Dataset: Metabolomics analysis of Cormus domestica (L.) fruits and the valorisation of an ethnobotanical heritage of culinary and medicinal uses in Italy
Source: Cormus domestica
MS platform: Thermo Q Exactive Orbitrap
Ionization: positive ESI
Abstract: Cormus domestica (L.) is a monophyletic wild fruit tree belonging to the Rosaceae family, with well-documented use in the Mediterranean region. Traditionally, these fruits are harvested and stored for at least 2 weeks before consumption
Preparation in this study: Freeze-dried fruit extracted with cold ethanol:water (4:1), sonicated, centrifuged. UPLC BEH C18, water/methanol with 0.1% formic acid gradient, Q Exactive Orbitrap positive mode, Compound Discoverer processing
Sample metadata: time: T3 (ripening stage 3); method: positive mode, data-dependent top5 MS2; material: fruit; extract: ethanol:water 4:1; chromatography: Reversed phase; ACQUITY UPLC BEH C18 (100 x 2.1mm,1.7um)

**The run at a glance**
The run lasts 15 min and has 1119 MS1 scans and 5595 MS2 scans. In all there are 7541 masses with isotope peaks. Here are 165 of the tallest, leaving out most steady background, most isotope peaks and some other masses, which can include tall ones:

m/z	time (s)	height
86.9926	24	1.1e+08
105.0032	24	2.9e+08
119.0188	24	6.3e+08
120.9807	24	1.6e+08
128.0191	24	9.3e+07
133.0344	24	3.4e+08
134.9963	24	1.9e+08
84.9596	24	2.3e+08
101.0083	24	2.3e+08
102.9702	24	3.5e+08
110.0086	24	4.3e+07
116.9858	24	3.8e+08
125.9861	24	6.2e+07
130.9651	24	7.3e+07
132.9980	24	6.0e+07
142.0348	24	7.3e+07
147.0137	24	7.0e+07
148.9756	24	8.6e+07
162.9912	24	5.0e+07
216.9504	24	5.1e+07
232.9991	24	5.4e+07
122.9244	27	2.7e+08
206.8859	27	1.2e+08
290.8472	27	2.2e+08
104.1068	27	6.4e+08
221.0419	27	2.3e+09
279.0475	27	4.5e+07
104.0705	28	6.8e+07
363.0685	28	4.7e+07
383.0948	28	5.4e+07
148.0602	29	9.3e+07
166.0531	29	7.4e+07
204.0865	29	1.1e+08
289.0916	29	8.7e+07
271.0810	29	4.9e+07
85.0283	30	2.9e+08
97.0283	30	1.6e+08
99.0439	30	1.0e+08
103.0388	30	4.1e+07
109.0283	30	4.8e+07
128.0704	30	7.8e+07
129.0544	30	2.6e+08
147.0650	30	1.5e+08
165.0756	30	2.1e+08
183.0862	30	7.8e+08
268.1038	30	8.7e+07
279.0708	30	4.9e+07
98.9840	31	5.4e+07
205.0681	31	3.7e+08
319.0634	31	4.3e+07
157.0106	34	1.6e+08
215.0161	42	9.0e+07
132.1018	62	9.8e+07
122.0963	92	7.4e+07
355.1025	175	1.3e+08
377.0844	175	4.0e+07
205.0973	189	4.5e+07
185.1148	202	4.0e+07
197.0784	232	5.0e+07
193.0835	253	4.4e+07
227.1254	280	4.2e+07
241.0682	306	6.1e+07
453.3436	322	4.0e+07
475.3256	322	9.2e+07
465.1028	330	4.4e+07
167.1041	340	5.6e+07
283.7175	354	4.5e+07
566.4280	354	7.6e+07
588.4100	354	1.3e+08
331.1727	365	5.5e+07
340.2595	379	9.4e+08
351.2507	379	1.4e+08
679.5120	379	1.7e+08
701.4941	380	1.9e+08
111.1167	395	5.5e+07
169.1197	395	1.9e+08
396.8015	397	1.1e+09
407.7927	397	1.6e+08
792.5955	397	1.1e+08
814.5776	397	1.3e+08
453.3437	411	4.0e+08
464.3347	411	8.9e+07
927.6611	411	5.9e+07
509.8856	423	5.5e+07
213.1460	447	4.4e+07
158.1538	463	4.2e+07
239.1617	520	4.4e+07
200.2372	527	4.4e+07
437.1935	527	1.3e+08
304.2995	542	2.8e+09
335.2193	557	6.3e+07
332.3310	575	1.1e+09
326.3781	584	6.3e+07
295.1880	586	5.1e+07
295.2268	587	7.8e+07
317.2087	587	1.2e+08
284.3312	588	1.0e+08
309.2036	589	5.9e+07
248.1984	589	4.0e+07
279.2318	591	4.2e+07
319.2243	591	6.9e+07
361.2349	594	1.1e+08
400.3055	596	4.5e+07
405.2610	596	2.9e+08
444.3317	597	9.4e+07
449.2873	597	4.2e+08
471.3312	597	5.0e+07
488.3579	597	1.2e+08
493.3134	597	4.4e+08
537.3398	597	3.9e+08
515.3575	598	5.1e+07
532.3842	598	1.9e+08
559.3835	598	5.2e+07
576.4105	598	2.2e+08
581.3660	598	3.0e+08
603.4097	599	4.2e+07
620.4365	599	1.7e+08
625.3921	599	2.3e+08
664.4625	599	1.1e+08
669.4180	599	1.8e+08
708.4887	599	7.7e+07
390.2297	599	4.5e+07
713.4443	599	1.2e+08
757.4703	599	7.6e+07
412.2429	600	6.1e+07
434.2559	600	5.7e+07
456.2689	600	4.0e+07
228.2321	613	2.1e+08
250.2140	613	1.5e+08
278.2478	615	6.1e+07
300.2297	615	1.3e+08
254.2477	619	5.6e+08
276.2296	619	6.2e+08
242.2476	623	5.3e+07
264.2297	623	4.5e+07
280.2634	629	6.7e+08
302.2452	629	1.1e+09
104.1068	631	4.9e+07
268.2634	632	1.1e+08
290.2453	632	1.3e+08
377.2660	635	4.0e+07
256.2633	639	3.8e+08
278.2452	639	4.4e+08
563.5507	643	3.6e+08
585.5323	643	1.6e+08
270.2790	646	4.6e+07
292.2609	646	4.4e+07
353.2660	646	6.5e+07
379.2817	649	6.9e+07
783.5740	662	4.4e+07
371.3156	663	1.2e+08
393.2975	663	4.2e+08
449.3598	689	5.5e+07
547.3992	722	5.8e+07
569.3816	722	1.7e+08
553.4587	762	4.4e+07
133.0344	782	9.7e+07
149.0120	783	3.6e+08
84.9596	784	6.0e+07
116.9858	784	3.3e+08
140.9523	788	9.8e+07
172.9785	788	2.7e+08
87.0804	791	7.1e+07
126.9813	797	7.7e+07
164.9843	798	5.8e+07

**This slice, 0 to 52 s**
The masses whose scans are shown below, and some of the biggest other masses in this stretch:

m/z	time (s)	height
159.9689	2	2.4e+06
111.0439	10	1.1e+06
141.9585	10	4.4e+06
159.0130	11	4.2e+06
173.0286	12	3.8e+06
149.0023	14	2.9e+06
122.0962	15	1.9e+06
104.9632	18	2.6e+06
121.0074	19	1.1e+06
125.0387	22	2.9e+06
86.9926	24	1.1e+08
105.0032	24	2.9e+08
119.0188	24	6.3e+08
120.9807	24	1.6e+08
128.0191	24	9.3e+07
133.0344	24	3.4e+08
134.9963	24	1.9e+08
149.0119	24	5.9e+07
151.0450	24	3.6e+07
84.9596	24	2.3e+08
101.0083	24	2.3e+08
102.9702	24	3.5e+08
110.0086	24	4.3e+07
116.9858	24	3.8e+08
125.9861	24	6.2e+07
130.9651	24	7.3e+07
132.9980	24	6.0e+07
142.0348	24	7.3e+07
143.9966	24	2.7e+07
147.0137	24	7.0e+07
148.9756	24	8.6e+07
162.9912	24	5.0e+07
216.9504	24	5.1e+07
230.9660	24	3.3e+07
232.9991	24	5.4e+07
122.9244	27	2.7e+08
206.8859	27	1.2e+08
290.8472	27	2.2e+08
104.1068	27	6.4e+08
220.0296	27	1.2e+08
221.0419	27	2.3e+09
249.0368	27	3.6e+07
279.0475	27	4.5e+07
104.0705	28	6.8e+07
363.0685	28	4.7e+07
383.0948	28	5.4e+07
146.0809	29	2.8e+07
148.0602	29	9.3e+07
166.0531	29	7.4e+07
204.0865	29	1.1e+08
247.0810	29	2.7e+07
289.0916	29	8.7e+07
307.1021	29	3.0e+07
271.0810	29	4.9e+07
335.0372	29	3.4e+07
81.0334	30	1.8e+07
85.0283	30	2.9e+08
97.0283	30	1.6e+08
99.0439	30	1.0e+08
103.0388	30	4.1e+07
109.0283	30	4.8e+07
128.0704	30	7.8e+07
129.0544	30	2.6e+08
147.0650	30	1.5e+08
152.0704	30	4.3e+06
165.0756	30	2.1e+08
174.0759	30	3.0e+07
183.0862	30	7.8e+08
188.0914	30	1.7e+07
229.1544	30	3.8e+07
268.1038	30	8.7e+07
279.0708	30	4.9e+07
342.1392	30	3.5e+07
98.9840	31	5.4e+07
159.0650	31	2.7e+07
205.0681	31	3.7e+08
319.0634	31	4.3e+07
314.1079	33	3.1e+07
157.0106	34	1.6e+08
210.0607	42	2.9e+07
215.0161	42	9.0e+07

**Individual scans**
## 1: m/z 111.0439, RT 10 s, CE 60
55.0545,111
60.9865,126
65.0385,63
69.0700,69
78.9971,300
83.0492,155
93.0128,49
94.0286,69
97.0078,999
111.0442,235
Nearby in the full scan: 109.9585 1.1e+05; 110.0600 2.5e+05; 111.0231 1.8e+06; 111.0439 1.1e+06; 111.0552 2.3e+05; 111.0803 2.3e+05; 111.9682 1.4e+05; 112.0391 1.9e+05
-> Composition C6H7O2+; not identified further. May be an in-source fragment. The spectrum may be mixed.

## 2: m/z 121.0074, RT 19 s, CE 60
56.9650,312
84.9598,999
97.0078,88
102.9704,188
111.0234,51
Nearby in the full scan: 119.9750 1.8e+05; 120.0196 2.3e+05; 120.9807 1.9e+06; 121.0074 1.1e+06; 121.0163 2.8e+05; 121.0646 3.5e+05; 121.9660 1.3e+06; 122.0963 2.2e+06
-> Likely calcium adduct ion: CaC4H5N2+. Estimated probability 0.91. The spectrum may be mixed.

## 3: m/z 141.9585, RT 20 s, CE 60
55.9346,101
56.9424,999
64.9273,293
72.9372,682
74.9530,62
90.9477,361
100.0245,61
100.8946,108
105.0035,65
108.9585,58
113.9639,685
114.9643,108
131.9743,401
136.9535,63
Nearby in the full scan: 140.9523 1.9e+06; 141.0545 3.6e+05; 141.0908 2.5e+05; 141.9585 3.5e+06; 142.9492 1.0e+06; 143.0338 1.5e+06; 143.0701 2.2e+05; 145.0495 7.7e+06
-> Likely inorganic or metal-containing ion. Estimated probability 0.80.

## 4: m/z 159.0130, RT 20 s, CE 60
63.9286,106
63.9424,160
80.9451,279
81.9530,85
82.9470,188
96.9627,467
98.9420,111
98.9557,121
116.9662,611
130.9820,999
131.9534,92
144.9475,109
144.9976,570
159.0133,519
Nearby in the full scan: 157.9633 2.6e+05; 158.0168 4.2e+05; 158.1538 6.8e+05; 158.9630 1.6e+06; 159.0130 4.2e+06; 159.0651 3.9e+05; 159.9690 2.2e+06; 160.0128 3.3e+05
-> Likely inorganic or metal-containing ion. Estimated probability 0.80.

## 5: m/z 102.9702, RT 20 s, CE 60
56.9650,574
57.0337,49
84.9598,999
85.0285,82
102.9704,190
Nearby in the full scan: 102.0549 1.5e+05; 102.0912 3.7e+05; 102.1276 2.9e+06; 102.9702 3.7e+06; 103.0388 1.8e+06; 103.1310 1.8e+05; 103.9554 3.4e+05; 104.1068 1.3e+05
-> Mass differences fit H2O to 84.9598, CH2O2 to 56.9650.

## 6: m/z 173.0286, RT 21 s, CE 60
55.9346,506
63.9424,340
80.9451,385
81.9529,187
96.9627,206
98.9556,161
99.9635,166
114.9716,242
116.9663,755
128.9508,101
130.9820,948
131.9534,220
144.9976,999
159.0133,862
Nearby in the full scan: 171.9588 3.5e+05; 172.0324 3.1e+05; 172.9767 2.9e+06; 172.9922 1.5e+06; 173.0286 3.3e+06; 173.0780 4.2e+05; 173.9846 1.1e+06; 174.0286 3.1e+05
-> Likely inorganic or metal-containing ion. Estimated probability 0.80. The spectrum may be mixed.

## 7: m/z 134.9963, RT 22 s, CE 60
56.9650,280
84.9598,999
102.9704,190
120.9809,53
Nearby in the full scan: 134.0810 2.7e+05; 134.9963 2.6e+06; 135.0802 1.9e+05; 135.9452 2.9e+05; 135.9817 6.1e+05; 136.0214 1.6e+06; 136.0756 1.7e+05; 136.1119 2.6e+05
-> Likely calcium adduct ion: CaC2H7O4+. Estimated probability 0.78.

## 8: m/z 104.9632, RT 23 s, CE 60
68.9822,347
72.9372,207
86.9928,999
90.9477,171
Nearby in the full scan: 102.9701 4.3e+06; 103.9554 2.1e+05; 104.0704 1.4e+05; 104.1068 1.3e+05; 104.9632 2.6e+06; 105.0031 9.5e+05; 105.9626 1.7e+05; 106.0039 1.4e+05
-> Likely inorganic or metal-containing ion. Estimated probability 0.80.

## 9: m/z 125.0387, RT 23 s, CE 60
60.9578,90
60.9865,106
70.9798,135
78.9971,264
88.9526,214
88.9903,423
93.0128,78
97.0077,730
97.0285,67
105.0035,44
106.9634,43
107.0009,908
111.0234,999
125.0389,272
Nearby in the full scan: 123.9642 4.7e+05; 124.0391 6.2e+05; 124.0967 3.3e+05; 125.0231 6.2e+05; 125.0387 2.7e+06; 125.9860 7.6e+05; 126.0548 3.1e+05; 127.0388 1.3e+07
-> Likely aluminium adduct ion: AlC2H10O4+. Estimated probability 0.86.

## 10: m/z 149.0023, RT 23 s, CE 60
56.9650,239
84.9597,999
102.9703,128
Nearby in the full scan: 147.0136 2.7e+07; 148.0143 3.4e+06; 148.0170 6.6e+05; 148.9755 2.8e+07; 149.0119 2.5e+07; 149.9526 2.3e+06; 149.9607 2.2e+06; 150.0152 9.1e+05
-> Likely inorganic or metal-containing ion. Estimated probability 0.80. The spectrum may be mixed.

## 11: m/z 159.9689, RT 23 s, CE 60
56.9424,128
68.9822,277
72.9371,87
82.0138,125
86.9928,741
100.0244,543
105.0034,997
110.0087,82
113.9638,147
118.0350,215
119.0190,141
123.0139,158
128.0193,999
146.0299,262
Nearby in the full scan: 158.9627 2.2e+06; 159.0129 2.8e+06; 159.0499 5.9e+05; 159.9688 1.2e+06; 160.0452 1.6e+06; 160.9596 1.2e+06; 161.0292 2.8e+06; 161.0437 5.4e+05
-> Likely inorganic or metal-containing ion. A better scan would help confirm this. Estimated probability 0.78. The spectrum may be mixed.

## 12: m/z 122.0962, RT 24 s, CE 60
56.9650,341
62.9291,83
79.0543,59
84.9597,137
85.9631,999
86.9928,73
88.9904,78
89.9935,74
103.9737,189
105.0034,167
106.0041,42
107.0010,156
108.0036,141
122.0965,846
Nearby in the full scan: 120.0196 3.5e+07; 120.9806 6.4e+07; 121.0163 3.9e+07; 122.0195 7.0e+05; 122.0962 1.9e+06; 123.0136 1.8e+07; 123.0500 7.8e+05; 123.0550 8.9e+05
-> Composition C8H12N+; not identified further. A better scan would help confirm this. Much of the strong signal is not assigned to this ion. The spectrum may be mixed.

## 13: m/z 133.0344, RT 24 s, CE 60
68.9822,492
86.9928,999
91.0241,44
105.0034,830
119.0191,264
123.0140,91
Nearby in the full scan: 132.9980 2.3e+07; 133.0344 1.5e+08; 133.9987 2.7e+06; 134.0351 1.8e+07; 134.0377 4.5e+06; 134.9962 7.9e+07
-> Likely magnesium adduct ion: MgC3H9O4+. Estimated probability 0.97.

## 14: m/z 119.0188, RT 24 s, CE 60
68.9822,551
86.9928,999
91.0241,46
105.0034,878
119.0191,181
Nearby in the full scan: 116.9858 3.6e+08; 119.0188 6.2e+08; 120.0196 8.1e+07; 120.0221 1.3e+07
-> Likely magnesium adduct ion: MgC2H7O4+. Estimated probability 0.95.

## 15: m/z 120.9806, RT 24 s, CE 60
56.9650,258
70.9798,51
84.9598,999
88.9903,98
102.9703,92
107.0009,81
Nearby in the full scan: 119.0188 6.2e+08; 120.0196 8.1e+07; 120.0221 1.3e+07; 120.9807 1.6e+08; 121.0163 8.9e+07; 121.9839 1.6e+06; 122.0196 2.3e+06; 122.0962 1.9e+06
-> Likely calcium adduct ion: CaCH5O4+. Estimated probability 0.56.

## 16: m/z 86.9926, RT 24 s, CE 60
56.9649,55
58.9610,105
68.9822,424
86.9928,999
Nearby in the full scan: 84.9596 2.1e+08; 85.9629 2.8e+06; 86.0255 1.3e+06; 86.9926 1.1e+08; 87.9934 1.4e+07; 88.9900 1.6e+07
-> Likely inorganic or metal-containing ion. Estimated probability 0.80.

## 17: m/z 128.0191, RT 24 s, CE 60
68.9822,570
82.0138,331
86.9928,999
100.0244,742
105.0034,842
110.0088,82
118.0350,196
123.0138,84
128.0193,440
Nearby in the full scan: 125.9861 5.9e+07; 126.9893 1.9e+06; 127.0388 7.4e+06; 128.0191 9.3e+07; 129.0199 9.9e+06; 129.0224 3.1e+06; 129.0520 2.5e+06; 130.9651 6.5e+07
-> Likely magnesium adduct ion: MgC3H6NO3+. Estimated probability 0.73.

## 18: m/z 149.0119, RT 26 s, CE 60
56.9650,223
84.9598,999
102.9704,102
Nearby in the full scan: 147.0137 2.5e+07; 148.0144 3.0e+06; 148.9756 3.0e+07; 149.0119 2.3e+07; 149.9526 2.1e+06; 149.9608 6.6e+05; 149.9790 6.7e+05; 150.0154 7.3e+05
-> Likely calcium adduct ion: CaC3H9O4+. Estimated probability 0.96. The spectrum may be mixed.

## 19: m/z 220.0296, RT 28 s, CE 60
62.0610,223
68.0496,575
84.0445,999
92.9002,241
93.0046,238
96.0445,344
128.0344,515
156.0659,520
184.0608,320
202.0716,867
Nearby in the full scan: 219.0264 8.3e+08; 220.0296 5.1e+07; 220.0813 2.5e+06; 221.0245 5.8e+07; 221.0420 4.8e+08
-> Small ions: 156.0659 C7H10NO3+.

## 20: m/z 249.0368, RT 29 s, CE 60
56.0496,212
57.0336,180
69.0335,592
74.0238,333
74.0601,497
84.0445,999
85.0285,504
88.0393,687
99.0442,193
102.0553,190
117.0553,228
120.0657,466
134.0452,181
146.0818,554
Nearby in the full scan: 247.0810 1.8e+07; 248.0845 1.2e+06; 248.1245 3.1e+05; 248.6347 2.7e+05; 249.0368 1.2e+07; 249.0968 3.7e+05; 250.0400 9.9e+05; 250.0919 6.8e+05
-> Small ions: 120.0657 C4H10NO3+, 102.0553 C4H8NO2+, 99.0442 C5H7O2+, 88.0393 C3H6NO2+, 85.0285 C4H5O2+, 84.0445 C4H6NO+, 74.0601 C3H8NO+, 74.0238 C2H4NO2+, 69.0335 C4H5O+, 57.0336 C3H5O+, 56.0496 C3H6N+. Possible markers: 84.0445 (glutamate or glutamine fragment). Formula candidates: C8H13N2O3S2+ 0.16.

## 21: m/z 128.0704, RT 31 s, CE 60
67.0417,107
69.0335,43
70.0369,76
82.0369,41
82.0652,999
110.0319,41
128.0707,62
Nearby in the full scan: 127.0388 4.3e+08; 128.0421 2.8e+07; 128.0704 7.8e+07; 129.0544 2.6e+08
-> Composition C6H10NO2+; not identified further. Estimated probability 1.00.
Ranked candidates: 0.30 O=C(O)C1=NCCCC1 as [M+H]+; 0.07 Isoguvacine, O=C(O)C1=CCNCC1 as [M+H]+; 0.04 O=C(O)C1CCC(O)CN1 as [M+H-H2O]+; 0.04 4-Methylene-proline, C=C1CNC(C(=O)O)C1 as [M+H]+; 0.55 none of these
Peak formulas, by exact mass: 128.0707 C6H10NO2+ (precursor); 82.0652 C5H8N+; 69.0335 C4H5O+

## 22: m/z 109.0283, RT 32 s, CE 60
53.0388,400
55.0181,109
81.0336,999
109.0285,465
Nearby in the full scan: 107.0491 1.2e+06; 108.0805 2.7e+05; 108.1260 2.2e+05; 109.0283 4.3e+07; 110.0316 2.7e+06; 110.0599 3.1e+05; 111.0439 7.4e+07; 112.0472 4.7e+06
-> Composition C6H5O2+; not identified further. Estimated probability 1.00.
Peak formulas, by exact mass: 109.0285 C6H5O2+ (precursor); 81.0336 C5H5O+; 55.0181 C3H3O+; 53.0388 C4H5+

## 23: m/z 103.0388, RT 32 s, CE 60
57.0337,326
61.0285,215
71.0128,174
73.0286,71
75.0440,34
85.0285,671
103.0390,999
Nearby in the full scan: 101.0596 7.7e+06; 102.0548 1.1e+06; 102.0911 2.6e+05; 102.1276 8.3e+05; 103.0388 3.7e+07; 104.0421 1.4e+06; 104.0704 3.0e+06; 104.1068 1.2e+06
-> Composition C4H7O3+; not identified further. Estimated probability 1.00.
Peak formulas, by exact mass: 103.0390 C4H7O3+ (precursor); 85.0285 C4H5O2+; 75.0440 C3H7O2+; 73.0286 C3H5O2+; 71.0128 C3H3O2+; 61.0285 C2H5O2+; 57.0337 C3H5O+

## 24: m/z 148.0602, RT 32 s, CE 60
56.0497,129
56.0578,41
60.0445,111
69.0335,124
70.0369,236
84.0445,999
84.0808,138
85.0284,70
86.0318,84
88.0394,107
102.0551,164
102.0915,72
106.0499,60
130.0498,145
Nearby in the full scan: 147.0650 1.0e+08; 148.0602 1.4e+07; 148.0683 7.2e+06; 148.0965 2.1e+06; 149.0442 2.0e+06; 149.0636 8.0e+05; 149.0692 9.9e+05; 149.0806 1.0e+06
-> C5H10NO4+; most likely C5H9NO4 as [M+H]+. No structure assigned. Estimated probability 1.00.
Ranked candidates for C5H9NO4 [M+H]+: 0.48 glutamic acid, NC(CCC(=O)O)C(=O)O; 0.03 N-acetylserine, CC(=O)NC(CO)C(=O)O; 0.03 4,5-dihydroxypyrrolidine-2-carboxylic acid, O=C(O)C1CC(O)C(O)N1; 0.46 none of these
Peak formulas, by exact mass: 130.0498 C5H8NO3+; 106.0499 C3H8NO3+; 102.0551 C4H8NO2+; 88.0394 C3H6NO2+; 85.0284 C4H5O2+; 84.0445 C4H6NO+; 69.0335 C4H5O+; 60.0445 C2H6NO+; 56.0497 C3H6N+

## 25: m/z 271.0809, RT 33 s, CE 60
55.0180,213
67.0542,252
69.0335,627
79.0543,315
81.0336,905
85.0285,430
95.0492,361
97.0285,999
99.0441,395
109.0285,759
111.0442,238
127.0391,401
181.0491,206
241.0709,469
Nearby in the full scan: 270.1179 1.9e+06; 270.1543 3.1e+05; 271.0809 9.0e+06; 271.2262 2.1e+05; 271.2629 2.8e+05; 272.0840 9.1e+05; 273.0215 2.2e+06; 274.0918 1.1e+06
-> Composition C12H15O7+; not identified further. Estimated probability 0.98.
Peak formulas, by exact mass: 241.0709 C11H13O6+; 181.0491 C9H9O4+; 127.0391 C6H7O3+; 111.0442 C6H7O2+; 109.0285 C6H5O2+; 99.0441 C5H7O2+; 97.0285 C5H5O2+; 95.0492 C6H7O+; 85.0285 C4H5O2+; 81.0336 C5H5O+; 79.0543 C6H7+; 69.0335 C4H5O+; 67.0542 C5H7+; 55.0180 C3H3O+

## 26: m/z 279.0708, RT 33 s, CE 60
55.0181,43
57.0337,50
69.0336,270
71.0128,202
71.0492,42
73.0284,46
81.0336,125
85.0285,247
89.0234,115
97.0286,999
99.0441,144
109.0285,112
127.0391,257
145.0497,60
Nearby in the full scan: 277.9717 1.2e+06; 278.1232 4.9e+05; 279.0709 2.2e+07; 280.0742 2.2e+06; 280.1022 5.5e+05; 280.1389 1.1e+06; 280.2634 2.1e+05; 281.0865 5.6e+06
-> Composition C10H15O9+; not identified further. Estimated probability 0.99.
Peak formulas, by exact mass: 145.0497 C6H9O4+; 127.0391 C6H7O3+; 109.0285 C6H5O2+; 99.0441 C5H7O2+; 97.0286 C5H5O2+; 89.0234 C3H5O3+; 85.0285 C4H5O2+; 81.0336 C5H5O+; 73.0284 C3H5O2+; 71.0492 C4H7O+; 71.0128 C3H3O2+; 69.0336 C4H5O+; 57.0337 C3H5O+; 55.0181 C3H3O+

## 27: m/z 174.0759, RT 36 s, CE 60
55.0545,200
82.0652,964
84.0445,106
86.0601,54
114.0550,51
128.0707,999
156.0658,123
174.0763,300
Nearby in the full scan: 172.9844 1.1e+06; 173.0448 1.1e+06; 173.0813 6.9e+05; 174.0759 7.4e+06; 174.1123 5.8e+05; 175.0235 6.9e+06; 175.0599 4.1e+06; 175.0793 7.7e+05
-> C7H12NO4+; most likely C7H11NO4 as [M+H]+. No structure assigned. Estimated probability 0.86. Likely class: Carboxylic acids and derivatives.
Peak formulas, by exact mass: 174.0763 C7H12NO4+ (precursor); 156.0658 C7H10NO3+; 128.0707 C6H10NO2+; 114.0550 C5H8NO2+; 86.0601 C4H8NO+; 84.0445 C4H6NO+; 82.0652 C5H8N+; 55.0545 C4H7+

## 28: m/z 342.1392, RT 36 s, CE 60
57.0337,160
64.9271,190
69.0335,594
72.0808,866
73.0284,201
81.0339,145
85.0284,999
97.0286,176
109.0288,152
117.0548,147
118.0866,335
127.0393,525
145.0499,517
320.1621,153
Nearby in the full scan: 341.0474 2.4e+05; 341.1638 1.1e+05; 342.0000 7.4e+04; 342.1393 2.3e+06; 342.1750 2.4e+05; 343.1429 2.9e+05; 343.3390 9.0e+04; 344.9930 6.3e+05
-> Composition C12H24NO10+; not identified further. Estimated probability 0.98.
Peak formulas, by exact mass: 145.0499 C6H9O4+; 127.0393 C6H7O3+; 117.0548 C5H9O3+; 109.0288 C6H5O2+; 97.0286 C5H5O2+; 85.0284 C4H5O2+; 81.0339 C5H5O+; 73.0284 C3H5O2+; 69.0335 C4H5O+; 57.0337 C3H5O+

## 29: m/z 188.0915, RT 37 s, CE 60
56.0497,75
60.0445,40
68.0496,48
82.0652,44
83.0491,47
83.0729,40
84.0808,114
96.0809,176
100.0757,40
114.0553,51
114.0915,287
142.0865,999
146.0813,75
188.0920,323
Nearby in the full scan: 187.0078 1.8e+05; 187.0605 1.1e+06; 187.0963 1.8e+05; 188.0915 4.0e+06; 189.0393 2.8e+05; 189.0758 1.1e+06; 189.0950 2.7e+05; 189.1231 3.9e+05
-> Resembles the [M+H]+ spectrum of 2,6-Piperidinedicarboxylic acid (O=C(O)C1CCCC(C(=O)O)N1, m/z 174.0761); the precursor differs by +CH2. Ion C8H14NO4+, neutral C8H13NO4. The scaffold is a hypothesis.
Peak formulas, by exact mass: 188.0920 C8H14NO4+ (precursor); 142.0865 C7H12NO2+; 114.0915 C6H12NO+; 114.0553 C5H8NO2+; 100.0757 C5H10NO+; 96.0809 C6H10N+; 84.0808 C5H10N+; 82.0652 C5H8N+; 68.0496 C4H6N+

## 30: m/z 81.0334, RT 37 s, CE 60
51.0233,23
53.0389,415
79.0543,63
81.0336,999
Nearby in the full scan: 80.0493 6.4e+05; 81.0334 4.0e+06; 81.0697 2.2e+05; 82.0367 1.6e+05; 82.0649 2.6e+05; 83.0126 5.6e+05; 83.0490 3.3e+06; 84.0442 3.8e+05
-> Elutes with scan 22, which has this ion among its fragments, so it may be a piece broken off in the ion source. From this scan alone: Composition C5H5O+; not identified further. Estimated probability 0.97.
Peak formulas, by exact mass: 81.0336 C5H5O+ (precursor); 53.0389 C4H5+; 51.0233 C4H3+

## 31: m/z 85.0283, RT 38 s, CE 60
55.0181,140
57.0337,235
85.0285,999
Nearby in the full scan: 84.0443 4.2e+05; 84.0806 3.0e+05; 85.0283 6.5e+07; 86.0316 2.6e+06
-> Composition C4H5O2+; not identified further. May be an in-source fragment. Estimated probability 0.99.
Peak formulas, by exact mass: 85.0285 C4H5O2+ (precursor); 57.0337 C3H5O+; 55.0181 C3H3O+

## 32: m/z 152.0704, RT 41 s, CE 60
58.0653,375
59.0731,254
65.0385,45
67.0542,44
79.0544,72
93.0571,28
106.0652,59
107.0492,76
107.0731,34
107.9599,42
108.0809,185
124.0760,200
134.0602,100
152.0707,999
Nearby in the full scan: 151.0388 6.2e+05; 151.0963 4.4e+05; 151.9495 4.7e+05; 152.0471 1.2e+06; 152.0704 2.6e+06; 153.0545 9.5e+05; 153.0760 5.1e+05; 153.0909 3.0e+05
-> Composition C8H10NO2+; not identified further. Estimated probability 1.00.
Peak formulas, by exact mass: 152.0707 C8H10NO2+ (precursor); 134.0602 C8H8NO+; 124.0760 C7H10NO+; 108.0809 C7H10N+; 107.0492 C7H7O+; 106.0652 C7H8N+; 79.0544 C6H7+; 67.0542 C5H7+; 65.0385 C5H5+

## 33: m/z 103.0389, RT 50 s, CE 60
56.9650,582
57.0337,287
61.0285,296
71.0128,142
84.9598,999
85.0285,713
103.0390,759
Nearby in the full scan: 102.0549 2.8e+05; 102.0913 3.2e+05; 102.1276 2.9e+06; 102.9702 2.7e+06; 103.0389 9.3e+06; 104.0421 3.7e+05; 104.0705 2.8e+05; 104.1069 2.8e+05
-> C4H7O3+; most likely C4H6O3 as [M+H]+. No structure assigned.

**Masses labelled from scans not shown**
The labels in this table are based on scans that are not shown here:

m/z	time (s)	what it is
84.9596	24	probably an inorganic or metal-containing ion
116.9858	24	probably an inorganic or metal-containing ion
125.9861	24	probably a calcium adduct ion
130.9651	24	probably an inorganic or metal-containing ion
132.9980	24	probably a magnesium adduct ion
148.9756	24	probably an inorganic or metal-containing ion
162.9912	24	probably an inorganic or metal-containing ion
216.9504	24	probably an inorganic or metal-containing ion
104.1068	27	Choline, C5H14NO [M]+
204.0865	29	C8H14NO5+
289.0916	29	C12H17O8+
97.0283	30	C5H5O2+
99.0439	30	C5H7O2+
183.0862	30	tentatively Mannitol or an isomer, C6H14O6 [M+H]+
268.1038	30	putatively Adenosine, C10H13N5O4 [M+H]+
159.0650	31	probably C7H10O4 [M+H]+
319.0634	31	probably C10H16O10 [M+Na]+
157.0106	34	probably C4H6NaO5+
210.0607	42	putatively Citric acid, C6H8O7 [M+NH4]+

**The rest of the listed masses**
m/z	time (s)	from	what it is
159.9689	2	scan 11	probably an inorganic or metal-containing ion
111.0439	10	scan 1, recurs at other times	probably C6H7O2+ (the spectrum may be mixed) (perhaps background, or a peak's tail)
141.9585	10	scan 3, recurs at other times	probably an inorganic or metal-containing ion (perhaps background, or a peak's tail)
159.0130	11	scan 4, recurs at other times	probably an inorganic or metal-containing ion (perhaps background, or a peak's tail)
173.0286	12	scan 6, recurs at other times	probably an inorganic or metal-containing ion (perhaps background, or a peak's tail)
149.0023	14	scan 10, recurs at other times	probably an inorganic or metal-containing ion (perhaps background, or a peak's tail)
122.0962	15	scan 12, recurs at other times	probably C8H12N+ (the spectrum may be mixed) (perhaps background, or a peak's tail)
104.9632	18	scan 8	probably an inorganic or metal-containing ion
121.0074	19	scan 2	probably a calcium adduct ion
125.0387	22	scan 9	probably an aluminium adduct ion
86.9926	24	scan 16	probably an inorganic or metal-containing ion
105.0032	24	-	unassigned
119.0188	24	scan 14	probably a magnesium adduct ion
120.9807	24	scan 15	probably a calcium adduct ion
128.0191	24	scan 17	probably a magnesium adduct ion
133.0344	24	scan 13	probably a magnesium adduct ion
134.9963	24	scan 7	probably a calcium adduct ion
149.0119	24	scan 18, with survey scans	probably an isotope peak of 147.0137
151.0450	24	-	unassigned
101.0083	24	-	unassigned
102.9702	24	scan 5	unassigned
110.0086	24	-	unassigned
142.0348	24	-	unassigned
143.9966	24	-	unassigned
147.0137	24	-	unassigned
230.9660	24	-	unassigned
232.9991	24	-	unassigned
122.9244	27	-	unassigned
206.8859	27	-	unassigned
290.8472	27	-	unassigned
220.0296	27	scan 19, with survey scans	probably an isotope peak of 219.0264
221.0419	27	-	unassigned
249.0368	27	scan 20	unassigned
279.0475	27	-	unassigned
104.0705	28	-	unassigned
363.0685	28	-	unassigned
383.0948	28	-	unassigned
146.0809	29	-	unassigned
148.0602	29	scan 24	probably C5H9NO4 [M+H]+
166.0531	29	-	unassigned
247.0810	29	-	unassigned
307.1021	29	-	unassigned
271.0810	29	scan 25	C12H15O7+
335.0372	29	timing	probably [M+K]+ of the molecule that gives 319.0634 (C10H16O10)
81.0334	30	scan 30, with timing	C5H5O+, probably an in-source fragment of the molecule that gives 279.0708 (C10H15O9+)
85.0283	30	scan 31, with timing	probably [M+H-H2O]+ of the molecule that gives 103.0388 (C4H6O3)
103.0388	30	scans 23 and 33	probably C4H6O3 [M+H]+
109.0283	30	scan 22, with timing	C6H5O2+, probably an in-source fragment of the molecule that gives 279.0708 (C10H15O9+)
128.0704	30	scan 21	C6H10NO2+
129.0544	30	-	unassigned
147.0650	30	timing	probably [M+H-2H2O]+ of the molecule that gives 183.0862 (tentatively Mannitol or an isomer)
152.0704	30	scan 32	C8H10NO2+
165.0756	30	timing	probably [M+H-H2O]+ of the molecule that gives 183.0862 (tentatively Mannitol or an isomer)
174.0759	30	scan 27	probably C7H11NO4 [M+H]+
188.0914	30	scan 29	probably C8H13NO4 [M+H]+
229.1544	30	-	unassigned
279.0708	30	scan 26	C10H15O9+
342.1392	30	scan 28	C12H24NO10+
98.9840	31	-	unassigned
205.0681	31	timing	probably [M+Na]+ of the molecule that gives 183.0862 (tentatively Mannitol or an isomer)
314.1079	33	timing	probably [M+NH4]+ of the molecule that gives 319.0634 (C10H16O10)
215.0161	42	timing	probably [M+Na]+ of the molecule that gives 210.0607 (putatively Citric acid)

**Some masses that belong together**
- At 30 s, 4 masses probably come from one molecule, tentatively Mannitol or an isomer (C6H14O6): 183.0862 [M+H]+, 205.0681 [M+Na]+, 165.0756 [M+H-H2O]+ and 147.0650 [M+H-2H2O]+.
- At 30 s, 2 masses probably come from one molecule, C4H6O3: 103.0388 [M+H]+ and 85.0283 [M+H-H2O]+.
- At 31 s, 3 masses probably come from one molecule, C10H16O10: 319.0634 [M+Na]+, 314.1079 [M+NH4]+ and 335.0372 [M+K]+.
- At 42 s, 2 masses probably come from one molecule, putatively Citric acid (C6H8O7): 210.0607 [M+NH4]+ and 215.0161 [M+Na]+.